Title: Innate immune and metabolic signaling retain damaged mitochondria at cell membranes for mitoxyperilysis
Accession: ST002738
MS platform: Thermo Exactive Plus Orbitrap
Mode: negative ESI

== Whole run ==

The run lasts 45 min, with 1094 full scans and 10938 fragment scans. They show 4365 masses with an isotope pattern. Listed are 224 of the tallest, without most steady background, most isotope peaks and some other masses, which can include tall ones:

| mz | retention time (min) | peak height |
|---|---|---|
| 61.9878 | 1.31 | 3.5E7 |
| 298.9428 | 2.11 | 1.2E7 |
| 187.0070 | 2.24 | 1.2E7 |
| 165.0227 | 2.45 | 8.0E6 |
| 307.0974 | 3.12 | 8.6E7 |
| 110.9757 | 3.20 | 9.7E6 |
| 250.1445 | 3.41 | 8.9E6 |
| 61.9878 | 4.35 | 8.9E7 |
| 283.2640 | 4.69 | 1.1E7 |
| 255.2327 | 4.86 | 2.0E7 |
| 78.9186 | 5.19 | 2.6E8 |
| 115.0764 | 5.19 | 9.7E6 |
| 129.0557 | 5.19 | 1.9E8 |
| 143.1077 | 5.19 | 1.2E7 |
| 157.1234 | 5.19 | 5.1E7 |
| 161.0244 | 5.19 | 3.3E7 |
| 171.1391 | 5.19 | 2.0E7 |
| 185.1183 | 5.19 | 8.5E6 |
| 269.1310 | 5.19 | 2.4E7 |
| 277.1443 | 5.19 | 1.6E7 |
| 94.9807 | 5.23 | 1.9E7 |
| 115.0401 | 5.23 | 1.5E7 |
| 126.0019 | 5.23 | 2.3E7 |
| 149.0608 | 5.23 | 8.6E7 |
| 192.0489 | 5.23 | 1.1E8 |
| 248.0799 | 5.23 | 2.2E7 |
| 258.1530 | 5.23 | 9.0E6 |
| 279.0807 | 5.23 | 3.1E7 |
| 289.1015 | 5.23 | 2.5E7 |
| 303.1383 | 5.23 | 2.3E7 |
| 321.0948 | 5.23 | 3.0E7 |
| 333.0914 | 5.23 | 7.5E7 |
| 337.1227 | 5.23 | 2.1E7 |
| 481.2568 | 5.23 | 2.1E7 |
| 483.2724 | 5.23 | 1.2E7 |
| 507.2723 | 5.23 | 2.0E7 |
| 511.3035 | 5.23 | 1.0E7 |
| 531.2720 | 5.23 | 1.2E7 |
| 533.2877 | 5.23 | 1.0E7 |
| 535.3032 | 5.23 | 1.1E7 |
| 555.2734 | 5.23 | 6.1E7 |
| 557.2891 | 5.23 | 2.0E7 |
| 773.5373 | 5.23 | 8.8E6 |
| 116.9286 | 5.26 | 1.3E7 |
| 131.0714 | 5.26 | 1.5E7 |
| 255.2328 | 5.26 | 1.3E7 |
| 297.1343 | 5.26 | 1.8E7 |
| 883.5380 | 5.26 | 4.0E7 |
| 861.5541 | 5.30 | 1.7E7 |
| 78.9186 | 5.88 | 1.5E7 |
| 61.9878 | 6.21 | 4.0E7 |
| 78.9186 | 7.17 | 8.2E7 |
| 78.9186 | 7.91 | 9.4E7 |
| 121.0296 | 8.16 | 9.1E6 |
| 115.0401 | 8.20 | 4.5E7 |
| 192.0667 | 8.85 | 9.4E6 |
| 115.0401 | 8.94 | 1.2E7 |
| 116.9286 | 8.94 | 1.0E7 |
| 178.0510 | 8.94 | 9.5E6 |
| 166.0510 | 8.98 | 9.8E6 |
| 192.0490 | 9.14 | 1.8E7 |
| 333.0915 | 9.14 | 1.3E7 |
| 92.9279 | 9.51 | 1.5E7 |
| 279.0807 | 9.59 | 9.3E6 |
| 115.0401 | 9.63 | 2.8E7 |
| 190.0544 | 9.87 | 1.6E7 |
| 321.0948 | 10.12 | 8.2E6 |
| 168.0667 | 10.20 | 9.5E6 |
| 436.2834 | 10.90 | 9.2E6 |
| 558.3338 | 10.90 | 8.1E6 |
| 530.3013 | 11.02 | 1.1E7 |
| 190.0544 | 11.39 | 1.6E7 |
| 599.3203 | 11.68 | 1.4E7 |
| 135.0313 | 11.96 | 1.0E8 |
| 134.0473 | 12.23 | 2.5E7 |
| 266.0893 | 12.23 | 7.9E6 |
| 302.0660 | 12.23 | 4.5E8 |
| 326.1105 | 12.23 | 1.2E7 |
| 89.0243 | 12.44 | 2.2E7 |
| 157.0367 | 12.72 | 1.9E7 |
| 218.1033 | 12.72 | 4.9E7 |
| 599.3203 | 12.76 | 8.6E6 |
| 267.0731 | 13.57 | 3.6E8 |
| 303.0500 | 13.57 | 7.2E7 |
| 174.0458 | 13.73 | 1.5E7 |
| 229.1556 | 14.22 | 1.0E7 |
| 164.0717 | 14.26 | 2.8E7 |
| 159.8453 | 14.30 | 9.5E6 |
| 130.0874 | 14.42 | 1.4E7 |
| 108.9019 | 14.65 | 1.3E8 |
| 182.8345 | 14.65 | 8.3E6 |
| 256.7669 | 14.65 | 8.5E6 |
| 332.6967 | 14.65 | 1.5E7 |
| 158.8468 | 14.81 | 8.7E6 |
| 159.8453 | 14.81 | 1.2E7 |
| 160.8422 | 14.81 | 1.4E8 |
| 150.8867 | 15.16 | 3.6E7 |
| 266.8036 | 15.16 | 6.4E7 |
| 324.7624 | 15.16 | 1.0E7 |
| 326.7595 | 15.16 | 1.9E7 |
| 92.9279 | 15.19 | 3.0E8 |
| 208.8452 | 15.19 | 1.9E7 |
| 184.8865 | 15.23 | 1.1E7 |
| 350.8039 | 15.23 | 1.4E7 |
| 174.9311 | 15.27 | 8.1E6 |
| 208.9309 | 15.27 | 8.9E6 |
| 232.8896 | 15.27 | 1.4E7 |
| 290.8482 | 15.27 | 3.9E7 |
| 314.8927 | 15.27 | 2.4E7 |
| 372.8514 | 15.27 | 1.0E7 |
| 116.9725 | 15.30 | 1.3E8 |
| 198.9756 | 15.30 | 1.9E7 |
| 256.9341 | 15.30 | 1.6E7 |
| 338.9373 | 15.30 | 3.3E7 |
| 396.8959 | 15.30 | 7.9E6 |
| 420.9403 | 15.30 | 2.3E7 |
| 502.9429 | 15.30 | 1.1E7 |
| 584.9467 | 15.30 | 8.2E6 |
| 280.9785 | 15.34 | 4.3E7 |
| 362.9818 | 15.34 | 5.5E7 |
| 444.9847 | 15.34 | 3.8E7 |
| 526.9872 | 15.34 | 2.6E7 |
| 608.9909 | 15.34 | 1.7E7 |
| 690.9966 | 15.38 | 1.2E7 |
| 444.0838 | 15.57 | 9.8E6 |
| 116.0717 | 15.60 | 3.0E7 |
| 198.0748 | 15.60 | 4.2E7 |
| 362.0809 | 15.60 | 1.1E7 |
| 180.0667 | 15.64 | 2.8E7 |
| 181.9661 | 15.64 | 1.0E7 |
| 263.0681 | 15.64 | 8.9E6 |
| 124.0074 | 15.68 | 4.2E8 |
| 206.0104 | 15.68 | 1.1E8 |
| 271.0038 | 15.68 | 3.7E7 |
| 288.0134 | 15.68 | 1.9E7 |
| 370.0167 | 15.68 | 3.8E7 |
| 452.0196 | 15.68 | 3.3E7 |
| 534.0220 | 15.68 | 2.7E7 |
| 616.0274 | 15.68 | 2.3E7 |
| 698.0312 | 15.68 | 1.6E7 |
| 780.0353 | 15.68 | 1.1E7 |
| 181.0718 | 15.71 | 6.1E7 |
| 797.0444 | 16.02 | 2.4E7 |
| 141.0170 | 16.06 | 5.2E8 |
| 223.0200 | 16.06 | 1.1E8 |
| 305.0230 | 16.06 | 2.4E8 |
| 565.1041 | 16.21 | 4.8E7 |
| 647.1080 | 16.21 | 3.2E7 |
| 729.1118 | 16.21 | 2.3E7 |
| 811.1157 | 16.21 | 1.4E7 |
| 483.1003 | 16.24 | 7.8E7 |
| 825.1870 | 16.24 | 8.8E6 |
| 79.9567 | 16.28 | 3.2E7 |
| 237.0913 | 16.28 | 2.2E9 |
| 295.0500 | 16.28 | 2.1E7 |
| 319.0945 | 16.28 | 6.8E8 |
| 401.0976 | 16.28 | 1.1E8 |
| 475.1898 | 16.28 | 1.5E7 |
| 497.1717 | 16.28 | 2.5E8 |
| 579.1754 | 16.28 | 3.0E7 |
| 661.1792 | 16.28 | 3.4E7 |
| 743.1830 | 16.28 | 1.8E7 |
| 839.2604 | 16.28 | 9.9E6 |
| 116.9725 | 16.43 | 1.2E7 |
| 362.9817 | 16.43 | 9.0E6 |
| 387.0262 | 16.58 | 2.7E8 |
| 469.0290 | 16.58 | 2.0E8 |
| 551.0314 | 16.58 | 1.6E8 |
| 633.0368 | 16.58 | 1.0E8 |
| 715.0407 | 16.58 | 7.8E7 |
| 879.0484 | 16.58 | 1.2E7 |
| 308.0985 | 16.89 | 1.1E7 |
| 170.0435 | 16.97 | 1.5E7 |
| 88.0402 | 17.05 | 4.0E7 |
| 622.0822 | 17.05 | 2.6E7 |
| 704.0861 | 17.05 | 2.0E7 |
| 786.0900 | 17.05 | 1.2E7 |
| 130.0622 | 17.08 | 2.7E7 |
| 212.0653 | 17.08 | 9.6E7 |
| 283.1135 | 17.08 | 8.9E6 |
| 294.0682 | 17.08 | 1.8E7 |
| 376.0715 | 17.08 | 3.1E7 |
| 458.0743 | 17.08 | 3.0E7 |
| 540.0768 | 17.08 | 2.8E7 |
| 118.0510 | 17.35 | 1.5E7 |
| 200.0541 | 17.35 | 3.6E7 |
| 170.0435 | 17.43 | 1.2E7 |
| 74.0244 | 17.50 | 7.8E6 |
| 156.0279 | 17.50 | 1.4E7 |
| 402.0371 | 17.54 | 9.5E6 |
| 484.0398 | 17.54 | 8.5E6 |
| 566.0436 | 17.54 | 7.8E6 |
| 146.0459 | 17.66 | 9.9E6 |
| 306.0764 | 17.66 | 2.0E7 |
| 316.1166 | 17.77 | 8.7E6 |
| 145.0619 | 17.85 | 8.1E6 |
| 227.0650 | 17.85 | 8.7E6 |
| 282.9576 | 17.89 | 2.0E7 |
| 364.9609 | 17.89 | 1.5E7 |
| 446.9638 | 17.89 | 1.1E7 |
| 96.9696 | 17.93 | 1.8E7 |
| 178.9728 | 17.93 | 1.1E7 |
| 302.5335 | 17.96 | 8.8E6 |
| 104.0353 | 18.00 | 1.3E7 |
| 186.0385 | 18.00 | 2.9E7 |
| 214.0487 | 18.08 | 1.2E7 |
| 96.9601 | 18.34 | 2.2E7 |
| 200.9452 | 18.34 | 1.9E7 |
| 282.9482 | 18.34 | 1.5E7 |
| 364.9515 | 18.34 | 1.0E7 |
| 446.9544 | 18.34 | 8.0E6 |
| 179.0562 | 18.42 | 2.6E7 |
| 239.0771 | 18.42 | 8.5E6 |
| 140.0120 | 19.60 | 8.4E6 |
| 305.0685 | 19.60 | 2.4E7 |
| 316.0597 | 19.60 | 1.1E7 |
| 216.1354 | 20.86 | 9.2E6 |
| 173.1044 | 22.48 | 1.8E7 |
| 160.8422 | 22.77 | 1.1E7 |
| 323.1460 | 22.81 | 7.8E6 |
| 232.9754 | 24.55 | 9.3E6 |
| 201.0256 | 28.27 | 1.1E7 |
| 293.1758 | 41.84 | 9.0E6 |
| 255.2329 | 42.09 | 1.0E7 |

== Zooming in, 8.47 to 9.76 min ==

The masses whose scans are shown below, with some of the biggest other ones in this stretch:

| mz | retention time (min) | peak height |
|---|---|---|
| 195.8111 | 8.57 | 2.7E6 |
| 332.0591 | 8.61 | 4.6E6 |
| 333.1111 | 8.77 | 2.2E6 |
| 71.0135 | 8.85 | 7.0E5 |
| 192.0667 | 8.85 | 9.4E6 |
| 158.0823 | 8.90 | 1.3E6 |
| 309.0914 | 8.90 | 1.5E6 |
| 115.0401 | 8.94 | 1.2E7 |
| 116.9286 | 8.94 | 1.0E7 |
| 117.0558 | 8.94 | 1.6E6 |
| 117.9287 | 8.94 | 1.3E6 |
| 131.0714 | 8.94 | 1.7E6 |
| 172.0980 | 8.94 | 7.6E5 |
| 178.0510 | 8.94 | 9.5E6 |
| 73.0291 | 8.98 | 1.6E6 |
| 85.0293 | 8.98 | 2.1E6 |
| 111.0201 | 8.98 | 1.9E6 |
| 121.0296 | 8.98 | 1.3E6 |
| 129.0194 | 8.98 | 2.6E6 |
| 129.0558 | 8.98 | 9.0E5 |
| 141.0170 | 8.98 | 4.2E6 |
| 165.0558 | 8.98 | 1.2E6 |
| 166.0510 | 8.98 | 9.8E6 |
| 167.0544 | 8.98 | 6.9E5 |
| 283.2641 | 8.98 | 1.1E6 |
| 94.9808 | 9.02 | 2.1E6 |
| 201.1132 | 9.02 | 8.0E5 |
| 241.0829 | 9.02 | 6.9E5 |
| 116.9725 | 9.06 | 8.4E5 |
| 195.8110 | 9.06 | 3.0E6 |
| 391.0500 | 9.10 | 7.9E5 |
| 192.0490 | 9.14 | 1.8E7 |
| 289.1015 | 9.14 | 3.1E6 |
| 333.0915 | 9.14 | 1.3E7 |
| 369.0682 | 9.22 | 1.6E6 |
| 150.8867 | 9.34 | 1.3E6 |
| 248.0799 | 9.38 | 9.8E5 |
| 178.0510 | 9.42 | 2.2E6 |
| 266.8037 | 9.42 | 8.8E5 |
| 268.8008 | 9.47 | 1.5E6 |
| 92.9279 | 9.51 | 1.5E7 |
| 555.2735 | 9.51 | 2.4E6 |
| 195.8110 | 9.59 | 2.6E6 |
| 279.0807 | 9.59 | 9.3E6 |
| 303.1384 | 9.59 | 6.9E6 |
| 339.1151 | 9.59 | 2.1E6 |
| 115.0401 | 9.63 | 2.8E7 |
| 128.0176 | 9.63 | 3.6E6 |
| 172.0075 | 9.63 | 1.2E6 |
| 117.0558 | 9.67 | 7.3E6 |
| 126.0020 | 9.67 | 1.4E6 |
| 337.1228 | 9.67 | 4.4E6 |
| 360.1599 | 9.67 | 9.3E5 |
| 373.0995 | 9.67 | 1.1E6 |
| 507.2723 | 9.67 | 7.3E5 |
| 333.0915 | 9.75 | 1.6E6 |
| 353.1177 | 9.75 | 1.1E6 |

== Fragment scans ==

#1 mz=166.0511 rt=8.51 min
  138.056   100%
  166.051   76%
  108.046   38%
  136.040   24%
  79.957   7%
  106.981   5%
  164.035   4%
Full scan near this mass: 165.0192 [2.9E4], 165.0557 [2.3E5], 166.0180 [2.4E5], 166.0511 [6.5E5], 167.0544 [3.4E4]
[M-H]- of Pyridoxal (C8H9NO3); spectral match. Cc1ncc(CO)c(C=O)c1O. Compound class: Pyridines and derivatives.
Peaks: 108.046 C6H6NO- (loss of C2H2O2); 136.040 C7H6NO2- (loss of CH2O); 138.056 C7H8NO2- (loss of CO); 166.051 C8H8NO3- (precursor)

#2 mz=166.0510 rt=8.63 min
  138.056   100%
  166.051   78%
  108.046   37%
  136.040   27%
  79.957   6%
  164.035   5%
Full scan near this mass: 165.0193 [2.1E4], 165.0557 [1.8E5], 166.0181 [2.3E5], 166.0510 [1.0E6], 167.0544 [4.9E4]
C8H9NO3, seen as [M-H]-. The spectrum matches Pyridoxal, Cc1ncc(CO)c(C=O)c1O (MSI level 2). Isomers are not excluded. Compound class: Organoheterocyclic compounds > Pyridines and derivatives.
Peaks: 108.046 C6H6NO- (loss of C2H2O2); 136.040 C7H6NO2- (loss of CH2O); 138.056 C7H8NO2- (loss of CO); 166.051 C8H8NO3- (precursor)

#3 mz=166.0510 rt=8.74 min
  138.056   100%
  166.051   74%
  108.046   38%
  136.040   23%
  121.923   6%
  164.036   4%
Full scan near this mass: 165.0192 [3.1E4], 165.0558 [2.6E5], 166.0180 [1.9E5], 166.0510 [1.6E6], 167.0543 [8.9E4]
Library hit: Pyridoxal; C8H9NO3; [M-H]-; c1(CO)cnc(C)c(O)c1C=O. Class: Pyridines and derivatives.
Peaks: 108.046 C6H6NO- (loss of C2H2O2); 136.040 C7H6NO2- (loss of CH2O); 138.056 C7H8NO2- (loss of CO); 166.051 C8H8NO3- (precursor)

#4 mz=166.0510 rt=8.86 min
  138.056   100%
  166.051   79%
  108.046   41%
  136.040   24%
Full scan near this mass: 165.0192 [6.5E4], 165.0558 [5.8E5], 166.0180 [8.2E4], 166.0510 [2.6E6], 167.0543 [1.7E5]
[M-H]-, C8H9NO3, Cc1ncc(CO)c(C=O)c1O, Pyridoxal [level 2].
Peaks: 108.046 C6H6NO- (loss of C2H2O2); 136.040 C7H6NO2- (loss of CH2O); 138.056 C7H8NO2- (loss of CO); 166.051 C8H8NO3- (precursor)

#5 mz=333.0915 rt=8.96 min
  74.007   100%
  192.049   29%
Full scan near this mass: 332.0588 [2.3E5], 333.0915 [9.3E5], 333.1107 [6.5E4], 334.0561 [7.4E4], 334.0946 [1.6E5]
[M-H]-, C16H18N2O4S, CC1(C)SC2C(NC(=O)Cc3ccccc3)C(=O)N2C1C(=O)O, Penicillin G [level 2]. Belongs to Organic acids and derivatives > Carboxylic acids and derivatives.
Peaks: 74.007 C2H4NS-; 192.049 C10H10NOS-

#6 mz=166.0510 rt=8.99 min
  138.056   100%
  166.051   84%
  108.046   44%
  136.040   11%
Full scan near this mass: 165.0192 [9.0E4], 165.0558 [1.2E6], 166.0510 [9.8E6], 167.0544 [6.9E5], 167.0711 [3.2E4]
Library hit: Pyridoxal; C8H9NO3; [M-H]-; c1(CO)cnc(C)c(O)c1C=O. Compound class: Organoheterocyclic compounds / Pyridines and derivatives.
Peaks: 108.046 C6H6NO- (loss of C2H2O2); 136.040 C7H6NO2- (loss of CH2O); 138.056 C7H8NO2- (loss of CO); 166.051 C8H8NO3- (precursor)

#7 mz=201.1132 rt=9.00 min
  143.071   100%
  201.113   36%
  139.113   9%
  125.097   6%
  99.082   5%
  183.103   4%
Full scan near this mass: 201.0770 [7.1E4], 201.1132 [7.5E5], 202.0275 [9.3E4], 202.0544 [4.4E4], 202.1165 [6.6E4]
C10H17O4-; most likely C10H18O4 as [M-H]-. No structure assigned.
Candidates for C10H18O4 [M-H]-, with the chance of each: CC(=O)CC(O)CCCCCC(=O)O (in silico) 17%; not listed 83%
Peaks: 99.082 C6H11O-; 125.097 C8H13O- (loss of C2H4O3); 139.113 C9H15O- (loss of CH2O3); 143.071 C7H11O3- (loss of C3H6O); 183.103 C10H15O3- (loss of H2O); 201.113 C10H17O4- (precursor)

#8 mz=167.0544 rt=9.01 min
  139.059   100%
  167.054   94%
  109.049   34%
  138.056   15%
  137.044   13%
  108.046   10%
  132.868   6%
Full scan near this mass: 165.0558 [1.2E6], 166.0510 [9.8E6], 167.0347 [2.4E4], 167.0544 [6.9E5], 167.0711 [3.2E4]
Composition C8H8NO3-; not identified further. The selected precursor is its M+1 isotope peak.

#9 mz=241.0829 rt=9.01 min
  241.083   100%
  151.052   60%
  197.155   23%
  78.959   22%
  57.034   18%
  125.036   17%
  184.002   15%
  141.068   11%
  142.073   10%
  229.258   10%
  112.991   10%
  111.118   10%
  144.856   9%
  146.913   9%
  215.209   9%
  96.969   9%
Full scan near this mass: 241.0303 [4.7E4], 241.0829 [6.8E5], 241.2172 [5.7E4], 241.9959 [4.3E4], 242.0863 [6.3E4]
C10H13N2O5-; most likely C10H14N2O5 as [M-H]-. No structure assigned.

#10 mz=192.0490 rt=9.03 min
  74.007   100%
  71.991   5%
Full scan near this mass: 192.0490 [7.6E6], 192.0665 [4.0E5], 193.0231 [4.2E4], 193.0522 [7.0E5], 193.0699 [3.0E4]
Elutes with scan 5, which has this ion among its fragments, so it may be a piece formed before the scan. From this scan alone: C10H10NOS-; most likely C10H11NOS as [M-H]-. No structure assigned. Class: Benzene and substituted derivatives.
Candidates for C10H11NOS [M-H]-, with the chance of each: N-ethanethioyl-2-phenylacetamide, CC(=S)NC(=O)Cc1ccccc1 20%; O=C(Cc1ccccc1)NC=CS (in silico) 10%; not listed 70%
Peaks: 71.991 C2H2NS-; 74.007 C2H4NS-

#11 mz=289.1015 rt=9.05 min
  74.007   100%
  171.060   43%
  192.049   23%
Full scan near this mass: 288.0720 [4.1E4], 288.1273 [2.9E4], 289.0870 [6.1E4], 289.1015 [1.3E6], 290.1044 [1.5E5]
C15H17N2O2S-; most likely C15H18N2O2S as [M-H]-. No structure assigned.
Candidates for C15H18N2O2S [M-H]-, with the chance of each: CC1(C)CN2C(=O)C(NC(=O)Cc3ccccc3)C2S1 (in silico) 20%; not listed 80%
Peaks: 74.007 C2H4NS-; 171.060 C7H11N2OS-; 192.049 C10H10NOS- (loss of C5H7NO)

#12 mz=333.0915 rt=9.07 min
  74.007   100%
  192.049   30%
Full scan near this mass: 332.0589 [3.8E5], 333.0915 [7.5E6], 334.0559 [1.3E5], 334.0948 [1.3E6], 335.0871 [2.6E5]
[M-H]-, C16H18N2O4S, c1cccc(CC(=O)NC2C(=O)N3C2SC(C)(C)C3C(=O)O)c1, Penicillin G [level 2].
Peaks: 74.007 C2H4NS-; 192.049 C10H10NOS-

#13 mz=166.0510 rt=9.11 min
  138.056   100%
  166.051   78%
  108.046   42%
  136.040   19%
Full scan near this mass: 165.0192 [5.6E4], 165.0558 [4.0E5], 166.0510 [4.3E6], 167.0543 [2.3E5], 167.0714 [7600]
C8H9NO3, seen as [M-H]-. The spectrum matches Pyridoxal, Oc1c(C)ncc(CO)c1C=O (MSI level 2). (Pyridines and derivatives).
Peaks: 108.046 C6H6NO- (loss of C2H2O2); 136.040 C7H6NO2- (loss of CH2O); 138.056 C7H8NO2- (loss of CO); 166.051 C8H8NO3- (precursor)

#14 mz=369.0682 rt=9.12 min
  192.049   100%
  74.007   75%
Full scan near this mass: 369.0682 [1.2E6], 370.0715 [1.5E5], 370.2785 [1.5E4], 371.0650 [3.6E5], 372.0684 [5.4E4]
Comes out with scan 5, and the two masses fit one molecule, C16H18N2O4S, as [M-H]- there and [M+Cl]- here. [M+Cl]- of C16H18N2O4S: Penicillin G, CC1(C)SC2C(NC(=O)Cc3ccccc3)C(=O)N2C1C(=O)O, or an isomer much like it.
Peaks: 74.007 C2H4NS-; 192.049 C10H10NOS-

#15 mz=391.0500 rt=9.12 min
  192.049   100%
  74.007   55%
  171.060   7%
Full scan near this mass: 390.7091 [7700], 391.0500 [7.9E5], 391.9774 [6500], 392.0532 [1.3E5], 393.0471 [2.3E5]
Composition C16H17ClN2NaO4S-; not identified further. This ion alone may not settle the call.
Peaks: 74.007 C2H4NS-; 171.060 C7H11N2OS-; 192.049 C10H10NOS-

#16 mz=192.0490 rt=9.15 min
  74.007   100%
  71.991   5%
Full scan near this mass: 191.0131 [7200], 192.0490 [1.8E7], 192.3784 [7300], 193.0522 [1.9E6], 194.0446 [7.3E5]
Appears at about the same time as scan 5, whose fragments include this mass, so it may be a piece formed before the scan. Without that clue: C10H10NOS-; most likely C10H11NOS as [M-H]-. No structure assigned. Class: Benzene and substituted derivatives.
Candidates for C10H11NOS [M-H]-, with the chance of each: N-ethanethioyl-2-phenylacetamide, CC(=S)NC(=O)Cc1ccccc1 20%; O=C(Cc1ccccc1)NC=CS (in silico) 10%; not listed 70%
Peaks: 71.991 C2H2NS-; 74.007 C2H4NS-

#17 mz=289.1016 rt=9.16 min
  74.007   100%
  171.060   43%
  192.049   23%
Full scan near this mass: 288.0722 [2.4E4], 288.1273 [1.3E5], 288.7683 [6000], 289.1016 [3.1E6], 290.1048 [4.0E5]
C15H17N2O2S-; most likely C15H18N2O2S as [M-H]-. No structure assigned.
Candidates for C15H18N2O2S [M-H]-, with the chance of each: CC1(C)CN2C(=O)C(NC(=O)Cc3ccccc3)C2S1 (in silico) 20%; not listed 80%
Peaks: 74.007 C2H4NS-; 171.060 C7H11N2OS-; 192.049 C10H10NOS- (loss of C5H7NO)

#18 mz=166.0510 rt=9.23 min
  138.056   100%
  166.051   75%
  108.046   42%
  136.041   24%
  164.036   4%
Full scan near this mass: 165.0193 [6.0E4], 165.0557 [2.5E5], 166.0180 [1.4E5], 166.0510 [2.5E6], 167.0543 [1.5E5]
Putatively Pyridoxal (C8H9NO3, [M-H]-): Cc1ncc(CO)c(C=O)c1O A positional isomer or stereoisomer could give the same spectrum.
Peaks: 108.046 C6H6NO- (loss of C2H2O2); 136.041 C7H6NO2- (loss of CH2O); 138.056 C7H8NO2- (loss of CO); 166.051 C8H8NO3- (precursor)

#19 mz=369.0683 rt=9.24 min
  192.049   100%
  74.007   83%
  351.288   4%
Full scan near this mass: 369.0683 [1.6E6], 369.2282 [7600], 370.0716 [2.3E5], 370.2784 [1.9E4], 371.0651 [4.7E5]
This mass peaks at the same time as that of scan 5, and the two masses fit one molecule, C16H18N2O4S, as [M-H]- there and [M+Cl]- here. [M+Cl]- of C16H18N2O4S: Penicillin G, CC1(C)SC2C(NC(=O)Cc3ccccc3)C(=O)N2C1C(=O)O, or an isomer much like it.
Peaks: 74.007 C2H4NS-; 192.049 C10H10NOS-

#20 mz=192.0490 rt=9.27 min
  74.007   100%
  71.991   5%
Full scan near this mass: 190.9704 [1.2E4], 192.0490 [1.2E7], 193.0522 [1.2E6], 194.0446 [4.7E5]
This mass peaks at the same time as that of scan 5, whose fragments include this mass, so it may be a piece formed before the scan. Without that clue: C10H10NOS-; most likely C10H11NOS as [M-H]-. No structure assigned.
Candidates for C10H11NOS [M-H]-, with the chance of each: N-ethanethioyl-2-phenylacetamide, CC(=S)NC(=O)Cc1ccccc1 20%; O=C(Cc1ccccc1)NC=CS (in silico) 10%; not listed 70%
Peaks: 71.991 C2H2NS-; 74.007 C2H4NS-

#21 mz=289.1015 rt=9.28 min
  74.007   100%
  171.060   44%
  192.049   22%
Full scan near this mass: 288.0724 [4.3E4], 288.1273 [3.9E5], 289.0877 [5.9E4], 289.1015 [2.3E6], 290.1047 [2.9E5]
C15H17N2O2S-; most likely C15H18N2O2S as [M-H]-. No structure assigned.
Candidates for C15H18N2O2S [M-H]-, with the chance of each: CC1(C)CN2C(=O)C(NC(=O)Cc3ccccc3)C2S1 (in silico) 20%; not listed 80%
Peaks: 74.007 C2H4NS-; 171.060 C7H11N2OS-; 192.049 C10H10NOS- (loss of C5H7NO)

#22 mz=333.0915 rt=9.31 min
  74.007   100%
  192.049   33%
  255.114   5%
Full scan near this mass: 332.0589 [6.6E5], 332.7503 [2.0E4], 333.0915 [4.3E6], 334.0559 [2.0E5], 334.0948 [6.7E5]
[M-H]- of C16H18N2O4S: Penicillin G, CC1(C)SC2C(NC(=O)Cc3ccccc3)C(=O)N2C1C(=O)O, or an isomer much like it. Class: Peptidomimetics.
Peaks: 74.007 C2H4NS-; 192.049 C10H10NOS-; 255.114 C15H15N2O2- (loss of CH2O2S)

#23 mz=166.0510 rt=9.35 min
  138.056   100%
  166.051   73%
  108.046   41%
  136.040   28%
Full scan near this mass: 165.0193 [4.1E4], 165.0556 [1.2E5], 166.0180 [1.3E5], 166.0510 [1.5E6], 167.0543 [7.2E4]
Pyridoxal, C8H9NO3, [M-H]-, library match (level 2). SMILES c1(C)ncc(CO)c(C=O)c1O.
Peaks: 108.046 C6H6NO- (loss of C2H2O2); 136.040 C7H6NO2- (loss of CH2O); 138.056 C7H8NO2- (loss of CO); 166.051 C8H8NO3- (precursor)

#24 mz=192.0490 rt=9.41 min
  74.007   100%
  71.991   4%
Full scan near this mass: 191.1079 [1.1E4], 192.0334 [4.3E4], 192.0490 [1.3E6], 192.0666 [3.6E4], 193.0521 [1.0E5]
This mass peaks at the same time as that of scan 5, which has this ion among its fragments, so it may be a piece formed before the scan. From this scan alone: C10H10NOS-; most likely C10H11NOS as [M-H]-. No structure assigned. Class: Benzene and substituted derivatives.
Candidates for C10H11NOS [M-H]-, with the chance of each: N-ethanethioyl-2-phenylacetamide, CC(=S)NC(=O)Cc1ccccc1 20%; O=C(Cc1ccccc1)NC=CS (in silico) 10%; not listed 70%
Peaks: 71.991 C2H2NS-; 74.007 C2H4NS-

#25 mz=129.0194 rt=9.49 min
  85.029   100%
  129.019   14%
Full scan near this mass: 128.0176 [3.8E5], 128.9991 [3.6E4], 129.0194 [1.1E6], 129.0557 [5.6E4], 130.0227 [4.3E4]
C5H5O4-; most likely C5H6O4 as [M-H]-. No structure assigned.
Candidates for C5H6O4 [M-H]-, with the chance of each: Itaconic acid, C=C(CC(=O)O)C(=O)O 26%; 3-hydroxy-4-oxopent-2-enoic acid, CC(=O)C(O)=CC(=O)O 4%; not listed 70%
Peaks: 85.029 C4H5O2- (loss of CO2); 129.019 C5H5O4- (precursor)

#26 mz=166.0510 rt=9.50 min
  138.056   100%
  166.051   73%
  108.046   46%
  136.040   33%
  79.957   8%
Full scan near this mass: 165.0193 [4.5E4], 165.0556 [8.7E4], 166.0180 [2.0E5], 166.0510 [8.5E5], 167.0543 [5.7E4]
[M-H]- of Pyridoxal (C8H9NO3); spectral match. Cc1ncc(CO)c(C=O)c1O.
Peaks: 108.046 C6H6NO- (loss of C2H2O2); 136.040 C7H6NO2- (loss of CH2O); 138.056 C7H8NO2- (loss of CO); 166.051 C8H8NO3- (precursor)

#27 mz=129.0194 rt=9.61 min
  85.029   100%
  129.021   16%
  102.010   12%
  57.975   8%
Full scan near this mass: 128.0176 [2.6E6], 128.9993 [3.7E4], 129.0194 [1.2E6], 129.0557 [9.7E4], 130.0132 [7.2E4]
Composition C5H5O4-; not identified further. This ion alone may not settle the call.
Peaks: 85.029 C4H5O2- (loss of CO2); 129.021 C5H5O4- (precursor)

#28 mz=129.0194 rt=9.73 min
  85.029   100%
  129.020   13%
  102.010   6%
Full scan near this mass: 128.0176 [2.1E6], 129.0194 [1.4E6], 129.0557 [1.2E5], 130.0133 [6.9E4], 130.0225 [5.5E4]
C5H5O4-; most likely C5H6O4 as [M-H]-. No structure assigned.
Candidates for C5H6O4 [M-H]-, with the chance of each: Itaconic acid, C=C(CC(=O)O)C(=O)O 25%; 3-hydroxy-4-oxopent-2-enoic acid, CC(=O)C(O)=CC(=O)O 4%; not listed 71%
Peaks: 85.029 C4H5O2- (loss of CO2); 129.020 C5H5O4- (precursor)

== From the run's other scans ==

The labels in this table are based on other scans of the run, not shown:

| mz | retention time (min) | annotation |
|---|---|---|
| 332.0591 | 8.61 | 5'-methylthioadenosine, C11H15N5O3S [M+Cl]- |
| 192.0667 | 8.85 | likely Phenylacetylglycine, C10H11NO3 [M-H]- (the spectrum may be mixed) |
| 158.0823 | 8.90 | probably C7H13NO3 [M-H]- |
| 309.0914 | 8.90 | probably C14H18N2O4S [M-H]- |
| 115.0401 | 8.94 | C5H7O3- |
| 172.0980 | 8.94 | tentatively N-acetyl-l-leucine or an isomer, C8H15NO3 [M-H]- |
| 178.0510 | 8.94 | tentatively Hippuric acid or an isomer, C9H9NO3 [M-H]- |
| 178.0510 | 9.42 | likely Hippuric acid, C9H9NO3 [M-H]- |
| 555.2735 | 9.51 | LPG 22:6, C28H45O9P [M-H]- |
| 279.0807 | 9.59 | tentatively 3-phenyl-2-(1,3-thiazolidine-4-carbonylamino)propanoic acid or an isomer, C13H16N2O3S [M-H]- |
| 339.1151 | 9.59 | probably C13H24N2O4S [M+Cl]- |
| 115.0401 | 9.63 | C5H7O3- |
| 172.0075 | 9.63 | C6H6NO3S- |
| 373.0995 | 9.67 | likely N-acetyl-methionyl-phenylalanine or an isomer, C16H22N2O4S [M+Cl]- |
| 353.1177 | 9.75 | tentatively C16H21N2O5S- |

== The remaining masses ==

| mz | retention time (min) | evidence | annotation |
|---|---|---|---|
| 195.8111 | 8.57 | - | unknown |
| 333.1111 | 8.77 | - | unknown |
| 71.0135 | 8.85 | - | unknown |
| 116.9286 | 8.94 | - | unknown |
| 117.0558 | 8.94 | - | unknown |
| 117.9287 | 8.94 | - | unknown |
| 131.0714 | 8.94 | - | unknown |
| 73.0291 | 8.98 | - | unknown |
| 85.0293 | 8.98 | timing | probably an in-source fragment of the molecule that gives 129.0194 (C5H6O4) |
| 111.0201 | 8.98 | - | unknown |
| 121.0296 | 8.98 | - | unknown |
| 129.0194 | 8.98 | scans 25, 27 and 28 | probably C5H6O4 [M-H]- |
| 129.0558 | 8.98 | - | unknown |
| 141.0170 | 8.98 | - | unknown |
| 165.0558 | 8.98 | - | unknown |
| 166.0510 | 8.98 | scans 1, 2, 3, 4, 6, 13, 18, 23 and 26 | putatively Pyridoxal, C8H9NO3 [M-H]- |
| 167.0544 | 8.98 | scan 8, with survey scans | probably an isotope peak of 165.0558 |
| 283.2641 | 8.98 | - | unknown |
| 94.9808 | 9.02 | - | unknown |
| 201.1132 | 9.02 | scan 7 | probably C10H18O4 [M-H]- |
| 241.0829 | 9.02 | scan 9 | probably C10H14N2O5 [M-H]- |
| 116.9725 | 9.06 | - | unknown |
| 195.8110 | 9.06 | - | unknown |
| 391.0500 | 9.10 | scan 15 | probably C16H17ClN2NaO4S- |
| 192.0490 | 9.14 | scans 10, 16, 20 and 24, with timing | C10H10NOS-, probably an in-source fragment of the molecule that gives 333.0915 (putatively Penicillin G) |
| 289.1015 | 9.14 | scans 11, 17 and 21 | probably C15H18N2O2S [M-H]- |
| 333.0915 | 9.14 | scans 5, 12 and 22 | putatively Penicillin G, C16H18N2O4S [M-H]- |
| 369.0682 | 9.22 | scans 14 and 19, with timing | probably [M+Cl]- of the molecule that gives 333.0915 (putatively Penicillin G) |
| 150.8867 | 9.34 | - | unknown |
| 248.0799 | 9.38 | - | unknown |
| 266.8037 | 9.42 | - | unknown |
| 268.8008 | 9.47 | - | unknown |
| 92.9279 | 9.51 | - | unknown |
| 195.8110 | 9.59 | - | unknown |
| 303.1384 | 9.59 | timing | probably [M-H]- of the molecule that gives 339.1151 (C13H24N2O4S) |
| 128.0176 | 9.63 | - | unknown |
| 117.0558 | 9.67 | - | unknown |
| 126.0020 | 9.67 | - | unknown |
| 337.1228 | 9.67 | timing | probably [M-H]- of the molecule that gives 373.0995 (likely N-acetyl-methionyl-phenylalanine or an isomer) |
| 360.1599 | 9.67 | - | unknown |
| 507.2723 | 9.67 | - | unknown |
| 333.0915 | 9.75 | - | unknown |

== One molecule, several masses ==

- At 8.98 min, 2 masses probably come from one molecule, C5H6O4: 129.0194 [M-H]- and 85.0293 fragment.
- At 9.14 min, 3 masses probably come from one molecule, putatively Penicillin G (C16H18N2O4S): 333.0915 [M-H]-, 369.0682 [M+Cl]- and 192.0490 fragment.
- At 9.59 min, 2 masses probably come from one molecule, C13H24N2O4S: 339.1151 [M+Cl]- and 303.1384 [M-H]-.
- At 9.67 min, 2 masses probably come from one molecule, likely N-acetyl-methionyl-phenylalanine or an isomer (C16H22N2O4S): 373.0995 [M+Cl]- and 337.1228 [M-H]-.